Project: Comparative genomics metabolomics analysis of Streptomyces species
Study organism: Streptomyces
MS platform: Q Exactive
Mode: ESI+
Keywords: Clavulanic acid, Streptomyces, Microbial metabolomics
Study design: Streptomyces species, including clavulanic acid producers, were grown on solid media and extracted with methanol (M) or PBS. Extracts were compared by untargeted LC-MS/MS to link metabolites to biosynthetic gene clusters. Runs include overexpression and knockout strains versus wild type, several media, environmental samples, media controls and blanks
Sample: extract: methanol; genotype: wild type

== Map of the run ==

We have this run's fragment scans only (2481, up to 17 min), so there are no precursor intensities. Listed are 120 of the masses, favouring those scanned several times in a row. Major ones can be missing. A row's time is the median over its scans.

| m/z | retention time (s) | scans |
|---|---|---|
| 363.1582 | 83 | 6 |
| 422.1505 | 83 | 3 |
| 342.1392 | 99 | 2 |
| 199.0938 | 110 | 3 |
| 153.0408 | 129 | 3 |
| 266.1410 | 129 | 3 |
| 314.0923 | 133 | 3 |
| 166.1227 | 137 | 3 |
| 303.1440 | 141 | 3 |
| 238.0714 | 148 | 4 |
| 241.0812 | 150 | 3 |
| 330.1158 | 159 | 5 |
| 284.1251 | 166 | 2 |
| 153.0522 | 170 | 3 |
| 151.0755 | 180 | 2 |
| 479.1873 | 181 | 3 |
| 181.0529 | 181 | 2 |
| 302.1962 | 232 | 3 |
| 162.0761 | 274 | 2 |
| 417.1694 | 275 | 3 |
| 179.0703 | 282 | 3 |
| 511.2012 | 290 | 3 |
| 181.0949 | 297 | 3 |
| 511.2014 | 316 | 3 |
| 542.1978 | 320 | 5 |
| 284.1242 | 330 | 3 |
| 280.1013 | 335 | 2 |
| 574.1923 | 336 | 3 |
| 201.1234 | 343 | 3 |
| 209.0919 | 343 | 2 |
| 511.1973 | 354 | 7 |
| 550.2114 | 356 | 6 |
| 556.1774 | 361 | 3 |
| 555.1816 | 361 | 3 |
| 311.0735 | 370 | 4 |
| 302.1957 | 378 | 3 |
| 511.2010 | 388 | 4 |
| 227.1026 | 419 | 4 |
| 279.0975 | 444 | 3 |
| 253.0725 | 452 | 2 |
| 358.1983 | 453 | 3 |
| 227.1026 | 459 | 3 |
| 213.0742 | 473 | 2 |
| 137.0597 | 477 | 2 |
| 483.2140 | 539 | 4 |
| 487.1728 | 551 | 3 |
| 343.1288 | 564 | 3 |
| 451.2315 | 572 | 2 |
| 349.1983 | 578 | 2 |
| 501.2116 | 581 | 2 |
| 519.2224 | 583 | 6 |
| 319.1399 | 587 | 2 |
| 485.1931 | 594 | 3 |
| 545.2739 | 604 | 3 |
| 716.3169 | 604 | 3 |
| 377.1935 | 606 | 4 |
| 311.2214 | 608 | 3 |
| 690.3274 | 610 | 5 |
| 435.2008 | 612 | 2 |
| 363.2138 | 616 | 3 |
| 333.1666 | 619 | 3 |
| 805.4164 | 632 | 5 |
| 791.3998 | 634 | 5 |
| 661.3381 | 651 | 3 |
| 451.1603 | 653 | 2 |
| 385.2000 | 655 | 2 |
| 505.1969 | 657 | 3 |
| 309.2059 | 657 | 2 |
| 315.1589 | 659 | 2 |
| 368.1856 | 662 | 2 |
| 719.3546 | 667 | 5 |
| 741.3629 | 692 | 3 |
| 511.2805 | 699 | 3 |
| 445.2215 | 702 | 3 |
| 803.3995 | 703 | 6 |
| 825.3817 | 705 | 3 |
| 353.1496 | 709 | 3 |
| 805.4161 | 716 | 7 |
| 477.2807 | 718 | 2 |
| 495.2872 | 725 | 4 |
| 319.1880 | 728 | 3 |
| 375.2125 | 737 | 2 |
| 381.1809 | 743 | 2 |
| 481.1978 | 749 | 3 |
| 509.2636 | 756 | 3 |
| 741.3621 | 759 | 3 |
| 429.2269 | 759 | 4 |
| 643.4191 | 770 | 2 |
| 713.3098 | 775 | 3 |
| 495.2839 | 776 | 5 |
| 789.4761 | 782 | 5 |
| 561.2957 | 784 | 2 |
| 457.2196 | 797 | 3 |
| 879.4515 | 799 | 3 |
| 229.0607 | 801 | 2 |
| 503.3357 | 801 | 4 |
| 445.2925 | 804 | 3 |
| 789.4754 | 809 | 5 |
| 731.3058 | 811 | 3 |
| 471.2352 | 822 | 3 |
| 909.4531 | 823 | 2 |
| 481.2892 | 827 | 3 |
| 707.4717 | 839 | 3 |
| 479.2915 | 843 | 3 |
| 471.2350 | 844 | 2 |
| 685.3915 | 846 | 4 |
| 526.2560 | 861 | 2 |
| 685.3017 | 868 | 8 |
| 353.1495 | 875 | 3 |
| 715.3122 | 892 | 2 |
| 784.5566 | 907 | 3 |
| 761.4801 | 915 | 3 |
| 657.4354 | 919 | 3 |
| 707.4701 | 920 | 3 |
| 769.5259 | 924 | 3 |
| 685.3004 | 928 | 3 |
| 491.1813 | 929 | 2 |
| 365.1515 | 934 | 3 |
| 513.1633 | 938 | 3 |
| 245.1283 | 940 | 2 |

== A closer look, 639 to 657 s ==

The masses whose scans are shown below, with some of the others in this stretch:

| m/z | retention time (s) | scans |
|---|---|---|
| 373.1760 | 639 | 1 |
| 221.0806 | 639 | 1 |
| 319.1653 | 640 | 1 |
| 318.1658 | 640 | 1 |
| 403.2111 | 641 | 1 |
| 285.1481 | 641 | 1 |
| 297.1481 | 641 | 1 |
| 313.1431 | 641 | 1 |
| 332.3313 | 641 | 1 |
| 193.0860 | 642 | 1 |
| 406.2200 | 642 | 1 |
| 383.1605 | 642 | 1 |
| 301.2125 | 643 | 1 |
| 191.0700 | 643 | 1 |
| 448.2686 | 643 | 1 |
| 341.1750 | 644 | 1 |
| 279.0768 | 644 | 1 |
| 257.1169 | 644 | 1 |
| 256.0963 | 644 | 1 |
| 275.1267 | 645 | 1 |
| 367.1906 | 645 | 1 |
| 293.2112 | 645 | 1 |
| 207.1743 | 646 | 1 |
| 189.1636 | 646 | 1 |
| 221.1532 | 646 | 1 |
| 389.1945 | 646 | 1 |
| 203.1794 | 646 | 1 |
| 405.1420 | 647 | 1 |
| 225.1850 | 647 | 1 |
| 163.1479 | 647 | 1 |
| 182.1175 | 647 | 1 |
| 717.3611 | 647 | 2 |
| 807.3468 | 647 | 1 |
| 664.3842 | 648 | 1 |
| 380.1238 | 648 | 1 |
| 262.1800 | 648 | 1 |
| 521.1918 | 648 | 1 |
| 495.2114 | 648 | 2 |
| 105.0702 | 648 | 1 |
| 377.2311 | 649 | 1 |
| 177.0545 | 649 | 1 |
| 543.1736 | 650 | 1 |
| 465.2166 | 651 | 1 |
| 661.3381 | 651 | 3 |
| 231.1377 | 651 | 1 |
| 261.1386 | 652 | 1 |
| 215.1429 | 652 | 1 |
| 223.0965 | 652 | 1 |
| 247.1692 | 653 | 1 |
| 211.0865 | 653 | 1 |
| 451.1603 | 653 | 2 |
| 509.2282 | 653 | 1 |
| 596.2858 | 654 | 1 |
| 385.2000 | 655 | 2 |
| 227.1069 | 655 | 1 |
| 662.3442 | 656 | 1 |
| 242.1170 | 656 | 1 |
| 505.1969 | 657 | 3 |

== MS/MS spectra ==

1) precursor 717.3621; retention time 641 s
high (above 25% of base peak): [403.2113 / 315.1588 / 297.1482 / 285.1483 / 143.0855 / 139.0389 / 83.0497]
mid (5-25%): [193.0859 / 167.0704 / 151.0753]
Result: Fragments with one fitting formula: 143.0855 C11H11+, 139.0389 C7H7O3+, 83.0497 C5H7O+. Tentative formulas, best first: C42H53O10+ 0.15. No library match.

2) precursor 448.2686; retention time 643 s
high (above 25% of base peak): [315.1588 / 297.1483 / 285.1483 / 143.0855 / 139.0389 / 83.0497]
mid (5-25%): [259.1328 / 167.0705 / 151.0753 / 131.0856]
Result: Fragments with one fitting formula: 167.0705 C9H11O3+, 143.0855 C11H11+, 139.0389 C7H7O3+, 131.0856 C10H11+, 83.0497 C5H7O+. Tentative formulas, best first: C25H38NO6+ 0.56. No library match.

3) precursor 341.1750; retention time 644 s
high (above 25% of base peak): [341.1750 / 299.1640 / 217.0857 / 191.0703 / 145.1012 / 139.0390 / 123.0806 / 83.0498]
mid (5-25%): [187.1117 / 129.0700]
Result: The ion is C21H25O4+. Confidence 1.00.

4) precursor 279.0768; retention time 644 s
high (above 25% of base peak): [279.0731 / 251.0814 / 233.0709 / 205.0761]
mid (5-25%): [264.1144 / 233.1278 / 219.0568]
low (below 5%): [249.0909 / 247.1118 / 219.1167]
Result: Precursor loses CO to 251.0814, CH2O2 to 233.0709, C2H4O2 to 219.0568, C2H2O3 to 205.0761. Tentative formulas, best first: C16H11N2O3+ 0.81. The first would be C16H10N2O3 as [M+H]+. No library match.

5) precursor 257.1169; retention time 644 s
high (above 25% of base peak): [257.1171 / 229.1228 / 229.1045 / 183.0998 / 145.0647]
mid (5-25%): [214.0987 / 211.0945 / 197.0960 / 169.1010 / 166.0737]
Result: Precursor loses CO to 229.1228, C2H4O2 to 197.0960. Tentative composition C16H17O3+. Confidence 0.61.

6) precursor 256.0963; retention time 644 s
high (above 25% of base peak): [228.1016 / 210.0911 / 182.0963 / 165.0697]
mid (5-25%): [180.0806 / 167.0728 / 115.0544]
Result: Ion C15H14NO3+, likely [M+H]+ of C15H13NO3; structure open. Confidence 0.80.
Candidates for C15H13NO3 [M+H]+, with the chance of each:
  O=Cc1ccc2n1C(Cc1ccccc1)C(=O)OC2, p=0.31
  none of these, p=0.69

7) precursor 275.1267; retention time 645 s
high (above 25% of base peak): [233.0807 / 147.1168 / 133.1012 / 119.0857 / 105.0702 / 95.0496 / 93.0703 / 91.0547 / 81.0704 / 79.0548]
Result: Precursor loses C3H6 to 233.0807. Fragments with one fitting formula: 119.0857 C9H11+, 105.0702 C8H9+, 95.0496 C6H7O+, 93.0703 C7H9+, 91.0547 C7H7+. Formula: undetermined. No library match.

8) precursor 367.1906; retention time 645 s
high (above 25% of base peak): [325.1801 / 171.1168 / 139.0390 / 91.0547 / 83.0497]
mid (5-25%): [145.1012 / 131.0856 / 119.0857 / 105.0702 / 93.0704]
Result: Tentative composition C23H27O4+. Confidence 0.81.

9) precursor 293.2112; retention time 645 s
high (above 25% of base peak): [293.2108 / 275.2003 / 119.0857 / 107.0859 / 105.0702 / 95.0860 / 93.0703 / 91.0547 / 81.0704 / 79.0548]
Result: The ion is C18H29O3+. Confidence 1.00. Likely class: Fatty Acyls.

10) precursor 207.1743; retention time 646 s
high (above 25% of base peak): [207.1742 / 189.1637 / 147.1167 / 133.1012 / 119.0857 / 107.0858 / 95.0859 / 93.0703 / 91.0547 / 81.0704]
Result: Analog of b-Caryophyllene oxide (C=C1CCC2OC2(C)CCC2C1CC2(C)C); mass difference -14.0157, -CH2. Likely C14H22O, observed as [M+H]+. Suggests one CH2 fewer (demethylated form or lower homolog).

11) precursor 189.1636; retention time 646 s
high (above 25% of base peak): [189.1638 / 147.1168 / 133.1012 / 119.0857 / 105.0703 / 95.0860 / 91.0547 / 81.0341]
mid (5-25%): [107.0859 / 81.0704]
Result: Comes out with scan 10, and together they fit one molecule, C14H22O, as [M+H]+ there and [M+H-H2O]+ here. The ion is then C14H21+.

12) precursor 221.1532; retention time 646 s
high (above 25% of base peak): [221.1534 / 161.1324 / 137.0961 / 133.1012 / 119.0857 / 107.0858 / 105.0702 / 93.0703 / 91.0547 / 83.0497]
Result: The ion is C14H21O2+. Confidence 1.00.

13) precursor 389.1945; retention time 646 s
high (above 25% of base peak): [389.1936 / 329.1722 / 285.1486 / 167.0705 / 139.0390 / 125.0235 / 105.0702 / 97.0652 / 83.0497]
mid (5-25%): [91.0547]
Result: Fragments with one fitting formula: 139.0390 C7H7O3+, 125.0235 C6H5O3+, 105.0702 C8H9+, 97.0652 C6H9O+, 83.0497 C5H7O+. Formula: undetermined. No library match.

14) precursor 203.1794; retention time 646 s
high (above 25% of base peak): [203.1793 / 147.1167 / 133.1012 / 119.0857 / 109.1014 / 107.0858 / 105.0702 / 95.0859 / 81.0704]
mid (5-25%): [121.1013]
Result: The ion is C15H23+. Confidence 1.00.

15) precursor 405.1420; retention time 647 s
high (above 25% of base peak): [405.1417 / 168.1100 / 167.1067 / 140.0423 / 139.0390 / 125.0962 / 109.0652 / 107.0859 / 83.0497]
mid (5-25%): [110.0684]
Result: Ion C21H22N2NaO5+, likely [M+Na]+ of C21H22N2O5; structure open. A better scan would help confirm this. Confidence 0.71.

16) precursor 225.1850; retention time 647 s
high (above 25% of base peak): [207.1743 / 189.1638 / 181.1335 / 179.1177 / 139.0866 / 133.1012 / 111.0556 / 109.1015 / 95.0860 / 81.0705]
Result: Precursor loses H2O to 207.1743, 2 H2O to 189.1638. The ion is C14H25O2+. Confidence 1.00.

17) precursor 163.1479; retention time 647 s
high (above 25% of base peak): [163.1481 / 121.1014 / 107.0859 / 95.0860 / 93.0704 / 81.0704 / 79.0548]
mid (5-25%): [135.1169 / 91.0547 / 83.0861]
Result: The ion is C12H19+. Confidence 1.00.

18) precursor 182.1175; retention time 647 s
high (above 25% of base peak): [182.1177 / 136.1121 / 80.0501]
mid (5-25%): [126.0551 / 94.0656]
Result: Ion C10H16NO2+, likely [M+H]+ of C10H15NO2; structure open. Confidence 0.92.
Candidates for C10H15NO2 [M+H]+, with the chance of each:
  4-methyl-2-(1h-pyrrol-1-yl)pentanoic acid, CC(C)CC(C(=O)O)n1cccc1, p=0.37
  none of these, p=0.63

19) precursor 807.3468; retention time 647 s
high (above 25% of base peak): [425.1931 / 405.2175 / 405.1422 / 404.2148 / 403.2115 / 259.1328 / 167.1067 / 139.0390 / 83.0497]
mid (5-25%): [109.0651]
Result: Fragments with one fitting formula: 139.0390 C7H7O3+, 109.0651 C7H9O+, 83.0497 C5H7O+. Formula: undetermined. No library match.

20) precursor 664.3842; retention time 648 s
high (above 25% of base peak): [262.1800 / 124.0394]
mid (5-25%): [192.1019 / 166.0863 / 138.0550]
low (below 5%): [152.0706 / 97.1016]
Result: Fragments with one fitting formula: 138.0550 C7H8NO2+, 124.0394 C6H6NO2+. Tentative formulas, best first: C39H54NO8+ 0.69. The first would be C39H53NO8 as [M+H]+. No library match.

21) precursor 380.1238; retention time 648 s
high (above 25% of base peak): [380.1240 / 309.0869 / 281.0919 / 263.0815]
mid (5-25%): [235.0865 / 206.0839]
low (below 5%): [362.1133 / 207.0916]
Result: Ion C20H18N3O5+, likely [M+H]+ of C20H17N3O5; structure open. Confidence 0.98.
Candidates for C20H17N3O5 [M+H]+, with the chance of each:
  CC(NC(=O)c1cc2c([nH]c3ccccc32)c(-c2ccc(CO)o2)n1)C(=O)O (in silico), p=0.20
  none of these, p=0.80

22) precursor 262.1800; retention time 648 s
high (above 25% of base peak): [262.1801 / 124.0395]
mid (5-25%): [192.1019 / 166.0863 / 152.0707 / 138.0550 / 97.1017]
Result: The ion is C16H24NO2+. Confidence 1.00.

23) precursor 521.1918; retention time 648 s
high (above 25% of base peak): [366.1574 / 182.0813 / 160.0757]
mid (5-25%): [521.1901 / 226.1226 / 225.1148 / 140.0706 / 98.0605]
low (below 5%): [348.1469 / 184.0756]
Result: Fragments with one fitting formula: 140.0706 C7H10NO2+, 98.0605 C5H8NO+. Tentative formulas, best first: C28H29N2O8+ 0.78. The first would be C28H28N2O8 as [M+H]+. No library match.

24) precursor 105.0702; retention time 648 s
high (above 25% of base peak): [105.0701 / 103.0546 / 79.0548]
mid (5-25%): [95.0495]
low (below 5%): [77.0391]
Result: Precursor loses C2H4 to 77.0391. The ion is C8H9+.

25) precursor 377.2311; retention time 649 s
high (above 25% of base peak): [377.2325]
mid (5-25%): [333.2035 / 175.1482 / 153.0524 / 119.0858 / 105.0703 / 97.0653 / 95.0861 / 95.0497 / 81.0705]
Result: Fragments with one fitting formula: 119.0858 C9H11+, 97.0653 C6H9O+, 95.0861 C7H11+, 95.0497 C6H7O+, 81.0705 C6H9+. Formula: undetermined. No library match.

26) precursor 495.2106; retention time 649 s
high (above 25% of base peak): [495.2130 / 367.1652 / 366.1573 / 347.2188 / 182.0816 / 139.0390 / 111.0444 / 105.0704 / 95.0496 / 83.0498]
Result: Fragments with one fitting formula: 139.0390 C7H7O3+, 111.0444 C6H7O2+, 105.0704 C8H9+, 95.0496 C6H7O+. Formula: undetermined. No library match.

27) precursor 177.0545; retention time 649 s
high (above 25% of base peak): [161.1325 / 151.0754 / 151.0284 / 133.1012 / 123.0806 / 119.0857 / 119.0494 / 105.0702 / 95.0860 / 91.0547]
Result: Precursor loses C3H2O3 to 91.0547. The ion is C10H9O3+. Some main peaks are unassigned, so the spectrum may be mixed.

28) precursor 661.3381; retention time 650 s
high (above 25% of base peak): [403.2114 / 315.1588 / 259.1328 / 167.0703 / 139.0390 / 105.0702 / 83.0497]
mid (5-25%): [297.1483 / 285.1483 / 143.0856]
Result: Fragments with one fitting formula: 143.0856 C11H11+, 139.0390 C7H7O3+, 105.0702 C8H9+, 83.0497 C5H7O+. Tentative formulas, best first: C39H49O9+ 0.19. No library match.

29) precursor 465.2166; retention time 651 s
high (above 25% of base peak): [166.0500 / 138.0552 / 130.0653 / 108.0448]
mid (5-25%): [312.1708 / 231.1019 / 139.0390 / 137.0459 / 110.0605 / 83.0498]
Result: Fragments with one fitting formula: 139.0390 C7H7O3+, 138.0552 C7H8NO2+, 130.0653 C9H8N+, 110.0605 C6H8NO+, 108.0448 C6H6NO+. Tentative formulas, best first: C22H33N4O5S+ 0.28. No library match.

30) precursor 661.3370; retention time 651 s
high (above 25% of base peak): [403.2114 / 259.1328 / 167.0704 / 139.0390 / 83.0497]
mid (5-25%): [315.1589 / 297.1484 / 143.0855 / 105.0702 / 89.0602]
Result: Fragments with one fitting formula: 143.0855 C11H11+, 139.0390 C7H7O3+, 105.0702 C8H9+, 89.0602 C4H9O2+, 83.0497 C5H7O+. Tentative formulas, best first: C39H49O9+ 0.68. The first would be C39H48O9 as [M+H]+. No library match.

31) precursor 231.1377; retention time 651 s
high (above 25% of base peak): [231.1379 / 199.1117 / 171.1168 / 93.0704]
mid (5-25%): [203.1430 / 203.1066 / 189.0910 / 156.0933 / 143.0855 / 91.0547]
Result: The ion is C15H19O2+. Confidence 1.00.

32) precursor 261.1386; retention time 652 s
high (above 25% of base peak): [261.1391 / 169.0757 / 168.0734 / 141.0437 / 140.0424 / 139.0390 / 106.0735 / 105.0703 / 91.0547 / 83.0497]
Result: Fragments with one fitting formula: 105.0703 C8H9+, 91.0547 C7H7+, 83.0497 C5H7O+. Formula: undetermined. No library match.

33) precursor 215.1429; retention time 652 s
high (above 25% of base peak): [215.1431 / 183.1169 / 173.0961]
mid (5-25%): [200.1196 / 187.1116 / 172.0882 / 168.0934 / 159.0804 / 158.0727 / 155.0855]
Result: Precursor ion composition C15H19O+; no structure assigned.

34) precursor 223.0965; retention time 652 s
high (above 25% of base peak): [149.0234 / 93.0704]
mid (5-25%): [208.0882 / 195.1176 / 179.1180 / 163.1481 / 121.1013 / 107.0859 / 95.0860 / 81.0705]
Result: Ion C12H15O4+, likely [M+H]+ of C12H14O4; structure open. Confidence 0.74.
Candidates for C12H14O4 [M+H]+, with the chance of each:
  Diethyl phthalate, CCOC(=O)c1ccccc1C(=O)OCC, p=0.25
  none of these, p=0.75

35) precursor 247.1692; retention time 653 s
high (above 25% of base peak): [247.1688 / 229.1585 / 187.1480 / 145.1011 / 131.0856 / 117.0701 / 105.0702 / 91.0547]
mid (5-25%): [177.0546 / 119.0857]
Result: The ion is C16H23O2+. Confidence 1.00.

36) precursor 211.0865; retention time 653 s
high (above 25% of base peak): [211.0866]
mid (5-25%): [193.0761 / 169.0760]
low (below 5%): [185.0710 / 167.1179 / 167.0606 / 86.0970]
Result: Precursor loses H2O to 193.0761, C2H2O to 169.0760. [M+H]+ of C13H10N2O, probably 1-acetyl beta carboline, CC(=O)c1nccc2c1[nH]c1ccccc12. Confidence 0.74.
Candidates for C13H10N2O [M+H]+, with the chance of each:
  1-acetyl beta carboline, CC(=O)c1nccc2c1[nH]c1ccccc12, p=0.74
  1-(9H-pyrido[3,4-b]indol-4-yl)ethanone, CC(=O)c1cncc2[nH]c3ccccc3c12, p=0.05
  none of these, p=0.21

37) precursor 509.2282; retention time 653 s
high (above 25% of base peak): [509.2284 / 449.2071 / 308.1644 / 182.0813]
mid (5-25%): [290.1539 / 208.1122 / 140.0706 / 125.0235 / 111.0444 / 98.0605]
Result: Precursor loses C2H4O2 to 449.2071. Tentative composition C28H33N2O7+. Confidence 0.60.

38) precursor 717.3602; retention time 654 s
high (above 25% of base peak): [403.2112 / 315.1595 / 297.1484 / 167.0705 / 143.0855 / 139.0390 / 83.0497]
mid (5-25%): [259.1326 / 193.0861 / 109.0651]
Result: Fragments with one fitting formula: 167.0705 C9H11O3+, 143.0855 C11H11+, 139.0390 C7H7O3+, 109.0651 C7H9O+, 83.0497 C5H7O+. Tentative formulas, best first: C35H58O13P+ 0.19; C40H54NaO10+ 0.14. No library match.

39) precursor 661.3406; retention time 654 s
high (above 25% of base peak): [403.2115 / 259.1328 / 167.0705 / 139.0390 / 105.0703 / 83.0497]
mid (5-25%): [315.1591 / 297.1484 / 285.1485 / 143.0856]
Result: Fragments with one fitting formula: 167.0705 C9H11O3+, 143.0856 C11H11+, 139.0390 C7H7O3+, 105.0703 C8H9+, 83.0497 C5H7O+. Formula: undetermined. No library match.

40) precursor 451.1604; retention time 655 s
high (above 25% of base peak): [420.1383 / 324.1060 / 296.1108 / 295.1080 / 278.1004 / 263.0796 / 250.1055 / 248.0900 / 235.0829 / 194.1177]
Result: Formula: undetermined. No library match.

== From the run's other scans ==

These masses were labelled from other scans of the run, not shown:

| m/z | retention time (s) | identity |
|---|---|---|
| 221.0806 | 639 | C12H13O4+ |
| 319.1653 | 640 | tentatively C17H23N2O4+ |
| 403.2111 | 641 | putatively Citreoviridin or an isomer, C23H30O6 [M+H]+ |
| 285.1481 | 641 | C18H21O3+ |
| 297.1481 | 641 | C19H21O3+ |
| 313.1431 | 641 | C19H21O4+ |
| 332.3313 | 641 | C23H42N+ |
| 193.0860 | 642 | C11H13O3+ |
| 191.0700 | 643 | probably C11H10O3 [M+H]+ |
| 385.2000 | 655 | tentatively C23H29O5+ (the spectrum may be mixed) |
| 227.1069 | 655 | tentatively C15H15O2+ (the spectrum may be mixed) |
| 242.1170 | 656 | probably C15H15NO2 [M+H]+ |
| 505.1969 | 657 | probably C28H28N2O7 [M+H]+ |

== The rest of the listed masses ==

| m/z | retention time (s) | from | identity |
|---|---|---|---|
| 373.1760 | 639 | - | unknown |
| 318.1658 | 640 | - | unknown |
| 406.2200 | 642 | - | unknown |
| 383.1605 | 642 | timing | probably [M+H]+ of the molecule that gives 405.1420 (C21H22N2O5) |
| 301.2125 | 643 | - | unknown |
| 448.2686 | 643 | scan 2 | unknown |
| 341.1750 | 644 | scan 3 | C21H25O4+ |
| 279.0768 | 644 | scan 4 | unknown |
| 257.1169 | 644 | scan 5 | tentatively C16H17O3+ |
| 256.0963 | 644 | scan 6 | probably C15H13NO3 [M+H]+ |
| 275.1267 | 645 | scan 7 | unknown |
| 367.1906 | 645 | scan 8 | tentatively C23H27O4+ |
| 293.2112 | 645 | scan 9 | C18H29O3+ |
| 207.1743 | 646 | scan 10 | probably C14H22O [M+H]+ |
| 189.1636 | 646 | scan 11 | C14H21+ |
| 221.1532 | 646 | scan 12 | C14H21O2+ |
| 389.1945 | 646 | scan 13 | unknown |
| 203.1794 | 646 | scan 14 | C15H23+ |
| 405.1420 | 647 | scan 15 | probably C21H22N2O5 [M+Na]+ |
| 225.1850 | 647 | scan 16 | C14H25O2+ |
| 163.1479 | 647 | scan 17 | C12H19+ |
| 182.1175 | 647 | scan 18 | probably C10H15NO2 [M+H]+ |
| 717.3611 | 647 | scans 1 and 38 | unknown |
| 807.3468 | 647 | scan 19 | unknown |
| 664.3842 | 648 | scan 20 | unknown |
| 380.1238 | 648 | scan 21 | probably C20H17N3O5 [M+H]+ |
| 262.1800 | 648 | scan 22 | C16H24NO2+ |
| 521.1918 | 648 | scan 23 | unknown |
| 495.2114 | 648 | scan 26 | unknown |
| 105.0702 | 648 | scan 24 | probably C8H9+ |
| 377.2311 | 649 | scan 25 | unknown |
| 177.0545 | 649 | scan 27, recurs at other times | probably C10H9O3+ (the spectrum may be mixed) (perhaps background, or a peak's tail) |
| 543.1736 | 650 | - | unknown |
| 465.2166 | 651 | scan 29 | unknown |
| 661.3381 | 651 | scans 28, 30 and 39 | unknown |
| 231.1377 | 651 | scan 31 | C15H19O2+ |
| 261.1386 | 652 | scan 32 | unknown |
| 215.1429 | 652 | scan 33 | C15H19O+ |
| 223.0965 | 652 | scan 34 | probably C12H14O4 [M+H]+ |
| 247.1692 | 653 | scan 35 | C16H23O2+ |
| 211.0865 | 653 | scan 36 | likely 1-acetyl beta carboline, C13H10N2O [M+H]+ |
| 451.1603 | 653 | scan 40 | unknown |
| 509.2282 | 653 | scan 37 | tentatively C28H33N2O7+ |
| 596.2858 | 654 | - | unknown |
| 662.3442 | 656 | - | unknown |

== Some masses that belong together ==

- At 647 s, 2 masses probably come from one molecule, C21H22N2O5: 405.1420 [M+Na]+ and 383.1605 [M+H]+.